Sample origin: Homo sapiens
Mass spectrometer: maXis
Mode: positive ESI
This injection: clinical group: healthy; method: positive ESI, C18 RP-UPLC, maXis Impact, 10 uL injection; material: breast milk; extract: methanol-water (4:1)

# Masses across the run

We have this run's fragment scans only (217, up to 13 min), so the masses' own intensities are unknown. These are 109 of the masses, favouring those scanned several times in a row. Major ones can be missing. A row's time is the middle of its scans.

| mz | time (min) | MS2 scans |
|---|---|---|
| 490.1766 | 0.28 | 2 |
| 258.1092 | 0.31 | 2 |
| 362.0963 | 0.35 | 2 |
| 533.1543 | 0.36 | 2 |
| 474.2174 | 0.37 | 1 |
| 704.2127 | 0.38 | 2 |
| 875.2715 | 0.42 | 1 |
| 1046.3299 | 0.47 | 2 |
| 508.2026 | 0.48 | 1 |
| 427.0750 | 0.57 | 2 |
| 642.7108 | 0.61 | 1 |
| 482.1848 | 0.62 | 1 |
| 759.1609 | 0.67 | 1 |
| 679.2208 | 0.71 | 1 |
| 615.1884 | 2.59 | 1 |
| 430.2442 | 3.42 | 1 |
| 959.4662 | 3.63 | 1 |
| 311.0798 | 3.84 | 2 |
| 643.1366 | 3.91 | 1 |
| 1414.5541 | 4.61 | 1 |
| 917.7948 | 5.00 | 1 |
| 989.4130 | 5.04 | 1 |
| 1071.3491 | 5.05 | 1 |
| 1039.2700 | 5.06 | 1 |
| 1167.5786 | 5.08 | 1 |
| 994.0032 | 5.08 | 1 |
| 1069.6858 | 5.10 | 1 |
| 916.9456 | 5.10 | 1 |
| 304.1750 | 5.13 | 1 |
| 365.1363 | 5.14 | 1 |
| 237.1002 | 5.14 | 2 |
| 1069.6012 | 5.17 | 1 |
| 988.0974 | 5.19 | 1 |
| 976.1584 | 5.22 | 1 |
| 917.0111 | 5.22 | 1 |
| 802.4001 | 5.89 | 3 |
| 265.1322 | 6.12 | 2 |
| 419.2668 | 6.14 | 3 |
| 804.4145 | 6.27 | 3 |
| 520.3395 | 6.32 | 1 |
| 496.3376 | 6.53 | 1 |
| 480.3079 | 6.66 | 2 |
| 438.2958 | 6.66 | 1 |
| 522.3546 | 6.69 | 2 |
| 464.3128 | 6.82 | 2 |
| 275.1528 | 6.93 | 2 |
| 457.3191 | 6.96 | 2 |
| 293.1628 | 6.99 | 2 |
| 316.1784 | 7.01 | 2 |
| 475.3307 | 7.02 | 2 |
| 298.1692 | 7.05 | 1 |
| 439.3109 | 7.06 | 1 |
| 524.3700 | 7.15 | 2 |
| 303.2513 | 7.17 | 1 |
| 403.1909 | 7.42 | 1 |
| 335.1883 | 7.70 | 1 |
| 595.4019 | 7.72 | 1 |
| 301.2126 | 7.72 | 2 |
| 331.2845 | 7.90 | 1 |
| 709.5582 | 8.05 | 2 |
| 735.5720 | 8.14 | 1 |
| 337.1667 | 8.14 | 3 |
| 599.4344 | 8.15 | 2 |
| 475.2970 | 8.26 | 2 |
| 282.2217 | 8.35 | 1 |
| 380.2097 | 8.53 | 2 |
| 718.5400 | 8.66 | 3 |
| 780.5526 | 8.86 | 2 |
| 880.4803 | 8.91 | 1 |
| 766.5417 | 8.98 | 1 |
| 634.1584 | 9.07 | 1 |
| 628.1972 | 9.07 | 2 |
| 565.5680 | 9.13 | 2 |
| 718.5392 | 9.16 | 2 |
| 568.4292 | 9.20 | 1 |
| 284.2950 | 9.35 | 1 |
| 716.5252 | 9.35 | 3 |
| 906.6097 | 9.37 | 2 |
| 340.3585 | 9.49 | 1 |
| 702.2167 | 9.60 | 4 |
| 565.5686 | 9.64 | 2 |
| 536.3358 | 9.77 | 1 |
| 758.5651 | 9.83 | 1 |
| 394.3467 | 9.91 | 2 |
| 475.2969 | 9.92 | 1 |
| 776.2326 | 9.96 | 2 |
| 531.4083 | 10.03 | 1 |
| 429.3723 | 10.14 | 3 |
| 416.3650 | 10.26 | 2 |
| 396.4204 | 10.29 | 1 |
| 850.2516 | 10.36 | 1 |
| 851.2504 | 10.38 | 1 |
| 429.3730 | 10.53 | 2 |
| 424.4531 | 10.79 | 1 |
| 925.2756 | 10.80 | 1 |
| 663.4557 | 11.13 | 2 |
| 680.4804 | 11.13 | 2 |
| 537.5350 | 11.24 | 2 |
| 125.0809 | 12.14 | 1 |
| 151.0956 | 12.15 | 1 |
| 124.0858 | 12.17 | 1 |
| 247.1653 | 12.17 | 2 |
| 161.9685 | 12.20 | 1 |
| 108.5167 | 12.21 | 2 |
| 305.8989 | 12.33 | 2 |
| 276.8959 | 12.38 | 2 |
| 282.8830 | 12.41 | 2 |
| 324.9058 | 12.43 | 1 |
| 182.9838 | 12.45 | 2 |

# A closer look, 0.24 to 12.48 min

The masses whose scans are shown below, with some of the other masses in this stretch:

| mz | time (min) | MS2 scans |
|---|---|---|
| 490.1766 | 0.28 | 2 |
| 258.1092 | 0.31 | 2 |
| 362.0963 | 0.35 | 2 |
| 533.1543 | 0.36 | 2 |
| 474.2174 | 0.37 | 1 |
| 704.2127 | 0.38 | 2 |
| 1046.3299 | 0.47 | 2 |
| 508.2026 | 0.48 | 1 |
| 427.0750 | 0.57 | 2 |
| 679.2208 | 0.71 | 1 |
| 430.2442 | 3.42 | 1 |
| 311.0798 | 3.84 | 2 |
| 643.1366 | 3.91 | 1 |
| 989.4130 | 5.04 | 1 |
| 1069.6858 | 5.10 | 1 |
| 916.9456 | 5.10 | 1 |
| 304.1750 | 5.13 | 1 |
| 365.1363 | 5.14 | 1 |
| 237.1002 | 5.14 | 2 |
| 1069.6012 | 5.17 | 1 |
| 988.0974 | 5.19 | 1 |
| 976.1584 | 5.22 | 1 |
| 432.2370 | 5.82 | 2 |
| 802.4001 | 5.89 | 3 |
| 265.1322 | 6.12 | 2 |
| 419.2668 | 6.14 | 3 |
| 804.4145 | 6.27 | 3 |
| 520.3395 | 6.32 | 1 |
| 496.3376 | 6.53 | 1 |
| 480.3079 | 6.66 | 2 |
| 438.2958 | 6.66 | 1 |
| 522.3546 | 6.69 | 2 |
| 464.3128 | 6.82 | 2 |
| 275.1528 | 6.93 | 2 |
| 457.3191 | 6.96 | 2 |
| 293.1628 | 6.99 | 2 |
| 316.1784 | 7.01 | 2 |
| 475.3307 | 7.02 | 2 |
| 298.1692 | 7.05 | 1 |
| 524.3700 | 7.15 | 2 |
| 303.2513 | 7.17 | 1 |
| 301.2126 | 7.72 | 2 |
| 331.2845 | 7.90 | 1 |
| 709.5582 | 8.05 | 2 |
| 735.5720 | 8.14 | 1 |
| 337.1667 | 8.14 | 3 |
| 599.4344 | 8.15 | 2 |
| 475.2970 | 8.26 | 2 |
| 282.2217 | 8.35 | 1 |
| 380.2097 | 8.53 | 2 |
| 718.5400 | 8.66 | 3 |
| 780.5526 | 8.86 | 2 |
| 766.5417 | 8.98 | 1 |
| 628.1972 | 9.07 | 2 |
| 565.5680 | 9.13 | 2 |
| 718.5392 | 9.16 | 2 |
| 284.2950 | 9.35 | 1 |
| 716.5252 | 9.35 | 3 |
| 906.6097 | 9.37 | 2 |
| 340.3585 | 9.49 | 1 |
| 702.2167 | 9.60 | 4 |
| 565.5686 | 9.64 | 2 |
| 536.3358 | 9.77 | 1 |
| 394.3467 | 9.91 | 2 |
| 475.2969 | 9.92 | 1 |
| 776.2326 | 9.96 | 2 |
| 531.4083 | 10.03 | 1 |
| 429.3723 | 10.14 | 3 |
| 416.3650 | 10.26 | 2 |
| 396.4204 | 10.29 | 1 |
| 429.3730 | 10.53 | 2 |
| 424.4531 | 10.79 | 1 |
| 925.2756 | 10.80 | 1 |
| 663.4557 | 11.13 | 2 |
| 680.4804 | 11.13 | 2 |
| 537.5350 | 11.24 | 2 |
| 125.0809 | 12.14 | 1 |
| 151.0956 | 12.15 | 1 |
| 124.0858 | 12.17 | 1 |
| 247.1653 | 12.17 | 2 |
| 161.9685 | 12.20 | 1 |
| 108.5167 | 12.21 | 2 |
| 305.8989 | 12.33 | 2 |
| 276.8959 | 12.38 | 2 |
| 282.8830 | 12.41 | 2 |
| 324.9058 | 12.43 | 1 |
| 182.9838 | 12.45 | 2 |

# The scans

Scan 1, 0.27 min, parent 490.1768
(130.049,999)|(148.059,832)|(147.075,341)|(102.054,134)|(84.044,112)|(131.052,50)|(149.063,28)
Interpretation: Likely magnesium adduct ion: MgC17H30N4O11+.

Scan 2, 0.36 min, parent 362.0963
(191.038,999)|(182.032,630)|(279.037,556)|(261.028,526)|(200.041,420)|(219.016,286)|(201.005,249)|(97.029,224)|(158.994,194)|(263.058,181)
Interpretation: Neutral losses: C6H12O6 to 182.032.

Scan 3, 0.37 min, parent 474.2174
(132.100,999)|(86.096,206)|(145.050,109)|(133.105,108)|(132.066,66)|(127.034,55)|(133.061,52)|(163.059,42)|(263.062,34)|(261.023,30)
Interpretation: Low-mass fragments fit 132.066 C5H10NO3+, 86.096 C5H12N+.

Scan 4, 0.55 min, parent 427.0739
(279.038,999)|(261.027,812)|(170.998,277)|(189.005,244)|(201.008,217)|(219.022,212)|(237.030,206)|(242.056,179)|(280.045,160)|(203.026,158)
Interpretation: Ranked ion formulas (unconfirmed): C16H19N4O6S2+, score 0.23.

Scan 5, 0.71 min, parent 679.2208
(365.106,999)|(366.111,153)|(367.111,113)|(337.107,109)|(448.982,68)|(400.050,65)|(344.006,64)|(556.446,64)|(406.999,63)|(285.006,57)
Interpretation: Best ion formula, uncertain: C30H40NaO16+.
Peaks: m/z 365.106 C14H21O11+; m/z 337.107 C20H17O5+
Structure candidates for C30H40O16 [M+Na]+, most likely first: 15% CC1(OC(=O)C=Cc2ccccc2)CC(O)C2(O)C=COC(OC3OC(CO)C(O)C(OC4OC(CO)C(O)C(O)C4O)C3O)C12; 5% CC1(OC(=O)C=Cc2ccccc2)CC(O)C2(O)C=COC(OC3OC(CO)C(OC4OC(CO)C(O)C(O)C4O)C(O)C3O)C12; 3% CC1(OC(=O)C=Cc2ccccc2)CC(O)C2(O)C=COC(OC3OC(COC4OC(CO)C(O)C(O)C4O)C(O)C(O)C3O)C12; 77% other

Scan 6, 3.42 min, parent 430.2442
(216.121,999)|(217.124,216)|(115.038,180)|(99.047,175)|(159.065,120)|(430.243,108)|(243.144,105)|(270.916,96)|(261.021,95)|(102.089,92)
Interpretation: Best ion formula, uncertain: C21H36NO8+. This scan alone may not settle the call.
Peaks: m/z 430.243 C21H36NO8+ (precursor); m/z 216.121 C10H18NO4+; m/z 159.065 C7H11O4+; m/z 115.038 C5H7O3+

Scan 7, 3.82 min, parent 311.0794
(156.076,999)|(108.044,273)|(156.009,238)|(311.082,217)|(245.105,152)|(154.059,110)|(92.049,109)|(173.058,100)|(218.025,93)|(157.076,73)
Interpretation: Likely Sulfadimethoxine, COc1cc(NS(=O)(=O)c2ccc(N)cc2)nc(OC)n1 (C12H14N4O4S, [M+H]+). Likely class: Benzene and substituted derivatives.
Peaks: m/z 311.082 C12H15N4O4S+ (precursor); m/z 173.058 C9H7N3O+•; m/z 157.076 C10H9N2+; m/z 156.076 C6H10N3O2+ (*Nc1cc(OC)nc(OC)n1); m/z 156.009 C4H4N4OS+•; m/z 108.044 C6H6NO+; m/z 92.049 C6H6N+ (*c1ccc(N)cc1)
Structure candidates for C12H14N4O4S [M+H]+, most likely first: 77% Sulfadimethoxine, COc1cc(NS(=O)(=O)c2ccc(N)cc2)nc(OC)n1; 9% sulphamoprine, COc1cc(OC)nc(NS(=O)(=O)c2ccc(N)cc2)n1; 5% Sulfadoxine, COc1ncnc(NS(=O)(=O)c2ccc(N)cc2)c1OC; 9% other

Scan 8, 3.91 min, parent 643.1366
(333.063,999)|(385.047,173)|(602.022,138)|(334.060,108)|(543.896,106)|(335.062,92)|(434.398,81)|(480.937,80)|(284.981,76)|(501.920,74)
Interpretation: Comes out with scan 7, and the two masses fit one molecule, C12H14N4O4S, as [M+H]+ there and [2M+Na]+ here. So this ion is probably C24H28N8NaO8S2+.

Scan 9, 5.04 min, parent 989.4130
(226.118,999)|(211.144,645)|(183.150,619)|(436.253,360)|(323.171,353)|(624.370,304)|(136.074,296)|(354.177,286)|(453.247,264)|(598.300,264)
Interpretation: No annotation.

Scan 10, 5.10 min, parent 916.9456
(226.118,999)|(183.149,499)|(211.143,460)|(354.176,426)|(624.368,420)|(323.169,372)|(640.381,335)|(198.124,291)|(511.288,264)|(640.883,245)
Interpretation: No annotation.

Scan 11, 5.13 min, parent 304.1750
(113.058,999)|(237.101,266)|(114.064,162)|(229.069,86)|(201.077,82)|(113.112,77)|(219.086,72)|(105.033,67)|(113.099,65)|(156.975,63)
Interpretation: Composition C14H26NO6+; not identified further. This scan alone may not settle the call. Some main peaks are unassigned, so the spectrum may be mixed.

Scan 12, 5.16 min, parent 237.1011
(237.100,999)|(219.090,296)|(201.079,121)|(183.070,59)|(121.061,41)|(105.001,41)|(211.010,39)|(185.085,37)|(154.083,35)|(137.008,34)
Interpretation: Best ion formula, uncertain: C15H13N2O+. This scan alone may not settle the call.

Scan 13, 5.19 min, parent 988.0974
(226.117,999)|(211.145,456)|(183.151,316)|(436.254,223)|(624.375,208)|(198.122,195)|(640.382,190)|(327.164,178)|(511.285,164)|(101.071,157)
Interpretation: Low-mass fragments fit 101.071 C4H9N2O+.

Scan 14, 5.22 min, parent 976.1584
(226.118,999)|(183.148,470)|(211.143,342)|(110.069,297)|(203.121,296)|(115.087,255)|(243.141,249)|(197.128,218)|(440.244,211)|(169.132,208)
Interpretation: Low-mass fragments fit 115.087 C5H11N2O+.

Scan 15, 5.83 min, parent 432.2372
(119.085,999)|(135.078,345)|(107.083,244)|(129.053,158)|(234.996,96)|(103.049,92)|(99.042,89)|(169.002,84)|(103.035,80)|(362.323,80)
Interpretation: Best ion formula, uncertain: C24H34NO6+.
Peaks: m/z 119.085 C9H11+

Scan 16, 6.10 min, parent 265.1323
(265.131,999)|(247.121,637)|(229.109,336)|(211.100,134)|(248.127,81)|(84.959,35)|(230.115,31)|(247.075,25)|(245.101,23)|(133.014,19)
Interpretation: Best ion formula, uncertain: C17H17N2O+. This scan alone may not settle the call.
Peaks: m/z 265.131 C17H17N2O+ (precursor); m/z 247.121 C17H15N2+

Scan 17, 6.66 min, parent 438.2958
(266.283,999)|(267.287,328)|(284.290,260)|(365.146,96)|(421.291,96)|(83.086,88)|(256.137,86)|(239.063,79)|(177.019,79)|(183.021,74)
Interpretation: Tentatively the lipid LPE O-16:1 (C21H44NO6P, [M+H]+).
Peaks: m/z 266.283 C18H36N+; m/z 83.086 C6H11+

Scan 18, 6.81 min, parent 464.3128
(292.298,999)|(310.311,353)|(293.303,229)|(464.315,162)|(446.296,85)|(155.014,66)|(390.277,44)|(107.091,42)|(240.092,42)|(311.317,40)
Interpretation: Probably LPE O-18:2, C23H46NO6P, as [M+H]+. This scan alone may not settle the call.
Peaks: m/z 464.315 C23H47NO6P+ (precursor); m/z 292.298 C20H38N+

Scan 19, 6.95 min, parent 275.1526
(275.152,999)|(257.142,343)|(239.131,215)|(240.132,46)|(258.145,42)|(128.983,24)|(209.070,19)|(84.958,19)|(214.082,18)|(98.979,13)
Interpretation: Neutral losses: H2O to 257.142, 2 H2O to 239.131.

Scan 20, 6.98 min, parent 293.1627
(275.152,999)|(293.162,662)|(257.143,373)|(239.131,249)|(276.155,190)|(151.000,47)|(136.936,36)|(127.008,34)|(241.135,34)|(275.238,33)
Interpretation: Neutral losses: 3 H2O to 239.131. Ranked ion formulas (unconfirmed): C11H25N4O3S+, score 0.15.

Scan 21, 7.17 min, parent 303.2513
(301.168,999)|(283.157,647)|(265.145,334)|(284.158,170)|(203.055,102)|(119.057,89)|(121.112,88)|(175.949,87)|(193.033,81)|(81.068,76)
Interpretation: Best ion formula, uncertain: C17H35O4+. This scan alone may not settle the call. Some main peaks are unassigned, so the spectrum may be mixed.

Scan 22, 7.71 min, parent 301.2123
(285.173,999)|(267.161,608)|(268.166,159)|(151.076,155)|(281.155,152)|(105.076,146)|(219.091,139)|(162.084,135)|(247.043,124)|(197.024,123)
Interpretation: Best ion formula, uncertain: C18H30NaO2+. This scan alone may not settle the call. Some main peaks are unassigned, so the spectrum may be mixed.

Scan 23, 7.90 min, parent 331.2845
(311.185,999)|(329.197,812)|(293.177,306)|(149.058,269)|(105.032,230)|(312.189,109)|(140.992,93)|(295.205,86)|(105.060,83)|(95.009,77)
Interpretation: Composition C19H39O4+; not identified further. This scan alone may not settle the call. Some main peaks are unassigned, so the spectrum may be mixed.

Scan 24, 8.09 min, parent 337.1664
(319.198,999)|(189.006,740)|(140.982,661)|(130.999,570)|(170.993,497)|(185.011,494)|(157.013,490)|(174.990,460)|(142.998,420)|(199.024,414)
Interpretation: Reads as metal adduct ion. This scan alone may not settle the call.

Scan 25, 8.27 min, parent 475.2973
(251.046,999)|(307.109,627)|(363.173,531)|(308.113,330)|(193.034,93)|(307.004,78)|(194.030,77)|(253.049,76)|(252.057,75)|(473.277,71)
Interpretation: Tentatively bis(2,4-ditert-butylphenyl) hydrogen phosphate, CC(C)(C)c1ccc(OP(=O)(O)Oc2ccc(C(C)(C)C)cc2C(C)(C)C)c(C(C)(C)C)c1 (C28H43O4P, [M+H]+). This scan alone may not settle the call.
Peaks: m/z 307.109 C16H20O4P+; m/z 251.046 C12H12O4P+
Structure candidates for C28H43O4P [M+H]+, most likely first: 54% bis(2,4-ditert-butylphenyl) hydrogen phosphate, CC(C)(C)c1ccc(OP(=O)(O)Oc2ccc(C(C)(C)C)cc2C(C)(C)C)c(C(C)(C)C)c1; 46% other

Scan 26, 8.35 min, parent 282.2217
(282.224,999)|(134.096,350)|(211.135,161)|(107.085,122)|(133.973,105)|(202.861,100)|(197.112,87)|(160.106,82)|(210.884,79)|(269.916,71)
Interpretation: Low-mass fragments fit 134.096 C9H12N+, 107.085 C8H11+. Ranked ion formulas (unconfirmed): C20H28N+, score 0.19.

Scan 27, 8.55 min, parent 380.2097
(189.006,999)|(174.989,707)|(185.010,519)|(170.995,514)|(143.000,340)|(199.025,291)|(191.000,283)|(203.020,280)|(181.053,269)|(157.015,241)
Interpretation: Reads as metal adduct ion.

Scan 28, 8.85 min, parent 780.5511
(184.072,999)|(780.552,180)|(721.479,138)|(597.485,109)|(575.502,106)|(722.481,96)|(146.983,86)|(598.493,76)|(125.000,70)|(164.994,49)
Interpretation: Best ion formula, uncertain: C42H80NNaO8P+.
Peaks: m/z 780.552 C42H80NNaO8P+ (precursor); m/z 575.502 C37H67O4+; m/z 146.983 C4H4O4P+

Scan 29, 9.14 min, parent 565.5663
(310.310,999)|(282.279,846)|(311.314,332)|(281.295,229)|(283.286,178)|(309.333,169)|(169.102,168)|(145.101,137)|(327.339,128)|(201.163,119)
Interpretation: Best ion formula, uncertain: C36H73N2O2+.
Peaks: m/z 310.310 C20H40NO+; m/z 282.279 C18H36NO+; m/z 281.295 C18H37N2+; m/z 201.163 C15H21+; m/z 145.101 C11H13+
Structure candidates for C36H72N2O2 [M+H]+, most likely first: 23% N-[2-(hexadecanoylamino)ethyl]octadecanamide, CCCCCCCCCCCCCCCCCC(=O)NCCNC(=O)CCCCCCCCCCCCCCC; 13% N-[4-(hexadecanoylamino)butyl]hexadecanamide, CCCCCCCCCCCCCCCC(=O)NCCCCNC(=O)CCCCCCCCCCCCCCC; 64% other

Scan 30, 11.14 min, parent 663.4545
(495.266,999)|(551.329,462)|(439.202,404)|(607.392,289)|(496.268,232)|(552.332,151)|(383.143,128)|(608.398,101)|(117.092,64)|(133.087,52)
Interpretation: Likely Tris(2,4-di-tert-butylphenyl)phosphate, CC(C)(C)c1ccc(OP(=O)(Oc2ccc(C(C)(C)C)cc2C(C)(C)C)Oc2ccc(C(C)(C)C)cc2C(C)(C)C)c(C(C)(C)C)c1 (C42H63O4P, [M+H]+).
Peaks: m/z 495.266 C30H40O4P+; m/z 439.202 C26H32O4P+
Structure candidates for C42H63O4P [M+H]+, most likely first: 82% Tris(2,4-di-tert-butylphenyl)phosphate, CC(C)(C)c1ccc(OP(=O)(Oc2ccc(C(C)(C)C)cc2C(C)(C)C)Oc2ccc(C(C)(C)C)cc2C(C)(C)C)c(C(C)(C)C)c1; 18% other

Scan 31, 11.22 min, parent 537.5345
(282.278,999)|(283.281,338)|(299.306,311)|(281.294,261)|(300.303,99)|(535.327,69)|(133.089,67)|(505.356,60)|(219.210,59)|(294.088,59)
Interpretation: Tentatively N-[2-(hexadecanoylamino)ethyl]hexadecanamide, CCCCCCCCCCCCCCCC(=O)NCCNC(=O)CCCCCCCCCCCCCCC or a related isomer (C34H68N2O2, [M+H]+). This scan alone may not settle the call.
Peaks: m/z 299.306 C18H39N2O+; m/z 282.278 C18H36NO+; m/z 281.294 C18H37N2+; m/z 219.210 C16H27+

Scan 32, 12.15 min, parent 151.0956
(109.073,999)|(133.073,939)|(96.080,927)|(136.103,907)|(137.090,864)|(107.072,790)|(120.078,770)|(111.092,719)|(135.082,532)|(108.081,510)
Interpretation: Best ion formula, uncertain: C6H15O4+. This scan alone may not settle the call. Some main peaks are unassigned, so the spectrum may be mixed.

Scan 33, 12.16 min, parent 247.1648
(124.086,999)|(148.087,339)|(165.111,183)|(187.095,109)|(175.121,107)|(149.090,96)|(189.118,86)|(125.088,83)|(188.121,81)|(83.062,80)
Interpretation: Best ion formula, uncertain: C11H23N2O4+.

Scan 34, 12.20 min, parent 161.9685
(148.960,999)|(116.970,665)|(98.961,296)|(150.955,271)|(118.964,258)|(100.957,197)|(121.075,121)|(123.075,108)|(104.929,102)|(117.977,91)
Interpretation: Reads as inorganic or metal-containing ion.

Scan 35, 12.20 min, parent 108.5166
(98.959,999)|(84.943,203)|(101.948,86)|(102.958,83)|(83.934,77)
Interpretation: Reads as inorganic or metal-containing ion.

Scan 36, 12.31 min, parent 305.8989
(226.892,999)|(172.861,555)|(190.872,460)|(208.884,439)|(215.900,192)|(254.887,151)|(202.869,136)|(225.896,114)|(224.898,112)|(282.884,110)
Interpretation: Reads as inorganic or metal-containing ion.

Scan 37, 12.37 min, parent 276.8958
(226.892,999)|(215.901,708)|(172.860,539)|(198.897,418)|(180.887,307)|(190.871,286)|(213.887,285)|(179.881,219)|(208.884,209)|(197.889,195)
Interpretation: Reads as inorganic or metal-containing ion.

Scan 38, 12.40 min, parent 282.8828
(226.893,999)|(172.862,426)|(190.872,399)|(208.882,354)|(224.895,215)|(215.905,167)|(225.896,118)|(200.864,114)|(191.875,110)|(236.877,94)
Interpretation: Best ion formula, uncertain: C7H5BrClO3S+. This scan alone may not settle the call.
Peaks: m/z 236.877 C6H3BrClOS+; m/z 226.893 C5H5BrClOS+; m/z 224.895 C5H3BrClO3+; m/z 208.882 C5H3BrClS+

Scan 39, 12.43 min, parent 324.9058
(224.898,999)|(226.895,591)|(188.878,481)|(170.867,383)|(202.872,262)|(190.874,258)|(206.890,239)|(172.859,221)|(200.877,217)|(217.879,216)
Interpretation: Best ion formula, uncertain: C6H6BrN4O3S2+.

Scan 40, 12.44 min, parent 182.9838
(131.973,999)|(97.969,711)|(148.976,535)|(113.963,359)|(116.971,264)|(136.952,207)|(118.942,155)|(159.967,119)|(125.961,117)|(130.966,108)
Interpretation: Reads as inorganic or metal-containing ion.

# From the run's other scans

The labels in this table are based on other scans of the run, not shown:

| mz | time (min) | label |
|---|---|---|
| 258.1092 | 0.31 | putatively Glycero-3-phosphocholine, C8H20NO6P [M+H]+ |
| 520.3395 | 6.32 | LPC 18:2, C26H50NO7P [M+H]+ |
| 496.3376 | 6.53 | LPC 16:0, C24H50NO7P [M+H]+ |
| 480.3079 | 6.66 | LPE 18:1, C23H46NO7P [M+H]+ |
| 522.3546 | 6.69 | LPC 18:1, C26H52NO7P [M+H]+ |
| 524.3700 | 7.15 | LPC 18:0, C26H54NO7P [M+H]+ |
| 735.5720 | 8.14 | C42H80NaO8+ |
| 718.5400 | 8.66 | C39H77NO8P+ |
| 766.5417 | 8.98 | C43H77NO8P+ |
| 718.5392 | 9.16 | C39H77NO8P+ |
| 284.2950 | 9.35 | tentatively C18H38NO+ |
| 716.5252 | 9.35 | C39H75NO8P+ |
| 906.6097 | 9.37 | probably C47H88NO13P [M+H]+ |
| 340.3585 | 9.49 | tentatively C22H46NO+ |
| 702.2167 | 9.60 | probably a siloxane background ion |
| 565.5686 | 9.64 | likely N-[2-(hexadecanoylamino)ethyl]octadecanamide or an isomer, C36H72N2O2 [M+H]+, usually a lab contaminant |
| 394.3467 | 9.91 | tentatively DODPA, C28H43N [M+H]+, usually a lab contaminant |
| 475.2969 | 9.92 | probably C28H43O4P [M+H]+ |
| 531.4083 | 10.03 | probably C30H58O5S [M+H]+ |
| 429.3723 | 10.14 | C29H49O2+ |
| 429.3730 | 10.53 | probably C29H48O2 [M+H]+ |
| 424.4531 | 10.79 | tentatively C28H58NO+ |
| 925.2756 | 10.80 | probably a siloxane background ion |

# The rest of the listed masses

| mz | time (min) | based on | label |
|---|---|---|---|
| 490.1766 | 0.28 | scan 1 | probably a magnesium adduct ion |
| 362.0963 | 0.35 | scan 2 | not assigned |
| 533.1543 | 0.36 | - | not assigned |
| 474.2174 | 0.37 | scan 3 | not assigned |
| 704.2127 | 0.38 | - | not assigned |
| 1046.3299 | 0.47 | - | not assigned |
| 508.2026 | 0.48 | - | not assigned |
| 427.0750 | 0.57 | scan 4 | not assigned |
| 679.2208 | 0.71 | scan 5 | tentatively C30H40NaO16+ |
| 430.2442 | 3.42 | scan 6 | tentatively C21H36NO8+ |
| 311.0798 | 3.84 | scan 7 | likely Sulfadimethoxine, C12H14N4O4S [M+H]+, often an added standard |
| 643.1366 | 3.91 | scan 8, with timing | probably [2M+Na]+ of the molecule that gives 311.0798 (likely Sulfadimethoxine), often an added standard |
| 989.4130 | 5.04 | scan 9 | not assigned |
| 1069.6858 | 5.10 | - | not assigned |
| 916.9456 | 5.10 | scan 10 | not assigned |
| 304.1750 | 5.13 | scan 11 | probably C14H26NO6+ (the spectrum may be mixed) |
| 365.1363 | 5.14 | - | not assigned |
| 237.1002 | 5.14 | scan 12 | tentatively C15H13N2O+ |
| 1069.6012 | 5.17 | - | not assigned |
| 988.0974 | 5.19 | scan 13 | not assigned |
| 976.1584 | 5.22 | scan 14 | not assigned |
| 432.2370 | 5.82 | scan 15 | tentatively C24H34NO6+ |
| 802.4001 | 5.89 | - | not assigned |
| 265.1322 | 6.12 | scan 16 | tentatively C17H17N2O+ |
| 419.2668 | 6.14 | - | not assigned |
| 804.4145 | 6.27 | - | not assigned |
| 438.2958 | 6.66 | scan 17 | tentatively LPE O-16:1, C21H44NO6P [M+H]+ |
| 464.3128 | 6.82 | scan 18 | likely LPE O-18:2, C23H46NO6P [M+H]+ |
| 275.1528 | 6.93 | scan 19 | not assigned |
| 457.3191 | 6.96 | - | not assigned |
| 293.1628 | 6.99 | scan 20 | not assigned |
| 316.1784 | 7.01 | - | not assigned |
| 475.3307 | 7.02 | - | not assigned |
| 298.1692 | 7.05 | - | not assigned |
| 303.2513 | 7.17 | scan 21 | tentatively C17H35O4+ (the spectrum may be mixed) |
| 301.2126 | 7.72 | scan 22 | tentatively C18H30NaO2+ (the spectrum may be mixed) |
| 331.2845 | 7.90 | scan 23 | probably C19H39O4+ (the spectrum may be mixed) |
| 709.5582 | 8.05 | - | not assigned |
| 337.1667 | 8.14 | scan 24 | probably a metal adduct ion |
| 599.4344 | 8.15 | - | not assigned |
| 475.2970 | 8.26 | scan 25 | tentatively bis(2,4-ditert-butylphenyl) hydrogen phosphate, C28H43O4P [M+H]+, usually a lab contaminant |
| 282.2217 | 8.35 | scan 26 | not assigned |
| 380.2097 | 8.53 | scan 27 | probably a metal adduct ion |
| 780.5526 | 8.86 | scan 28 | tentatively C42H80NNaO8P+ |
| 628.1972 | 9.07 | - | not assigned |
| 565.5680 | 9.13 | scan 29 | tentatively C36H73N2O2+ |
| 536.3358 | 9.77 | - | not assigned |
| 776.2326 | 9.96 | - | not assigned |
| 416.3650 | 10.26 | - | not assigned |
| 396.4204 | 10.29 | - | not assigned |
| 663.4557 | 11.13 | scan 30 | likely Tris(2,4-di-tert-butylphenyl)phosphate, C42H63O4P [M+H]+, usually a lab contaminant |
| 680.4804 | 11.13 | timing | probably [M+NH4]+ of the molecule that gives 663.4557 (likely Tris(2,4-di-tert-butylphenyl)phosphate), usually a lab contaminant |
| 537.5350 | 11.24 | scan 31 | tentatively N-[2-(hexadecanoylamino)ethyl]hexadecanamide or an isomer, C34H68N2O2 [M+H]+, usually a lab contaminant |
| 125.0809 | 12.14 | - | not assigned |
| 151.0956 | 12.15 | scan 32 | tentatively C6H15O4+ (the spectrum may be mixed) |
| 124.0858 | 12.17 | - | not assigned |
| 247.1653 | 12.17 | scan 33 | tentatively C11H23N2O4+ |
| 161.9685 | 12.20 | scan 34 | probably an inorganic or metal-containing ion |
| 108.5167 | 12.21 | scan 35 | probably an inorganic or metal-containing ion |
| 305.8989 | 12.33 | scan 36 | probably an inorganic or metal-containing ion |
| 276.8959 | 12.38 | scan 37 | probably an inorganic or metal-containing ion |
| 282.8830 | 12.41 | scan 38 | tentatively C7H5BrClO3S+ |
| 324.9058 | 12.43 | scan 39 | tentatively C6H6BrN4O3S2+ |
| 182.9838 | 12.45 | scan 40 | probably an inorganic or metal-containing ion |

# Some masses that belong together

- At 3.84 min, 2 masses probably come from one molecule, likely Sulfadimethoxine (C12H14N4O4S), often an added standard: 311.0798 [M+H]+ and 643.1366 [2M+Na]+.
- At 11.13 min, 2 masses probably come from one molecule, likely Tris(2,4-di-tert-butylphenyl)phosphate (C42H63O4P), usually a lab contaminant: 663.4557 [M+H]+ and 680.4804 [M+NH4]+.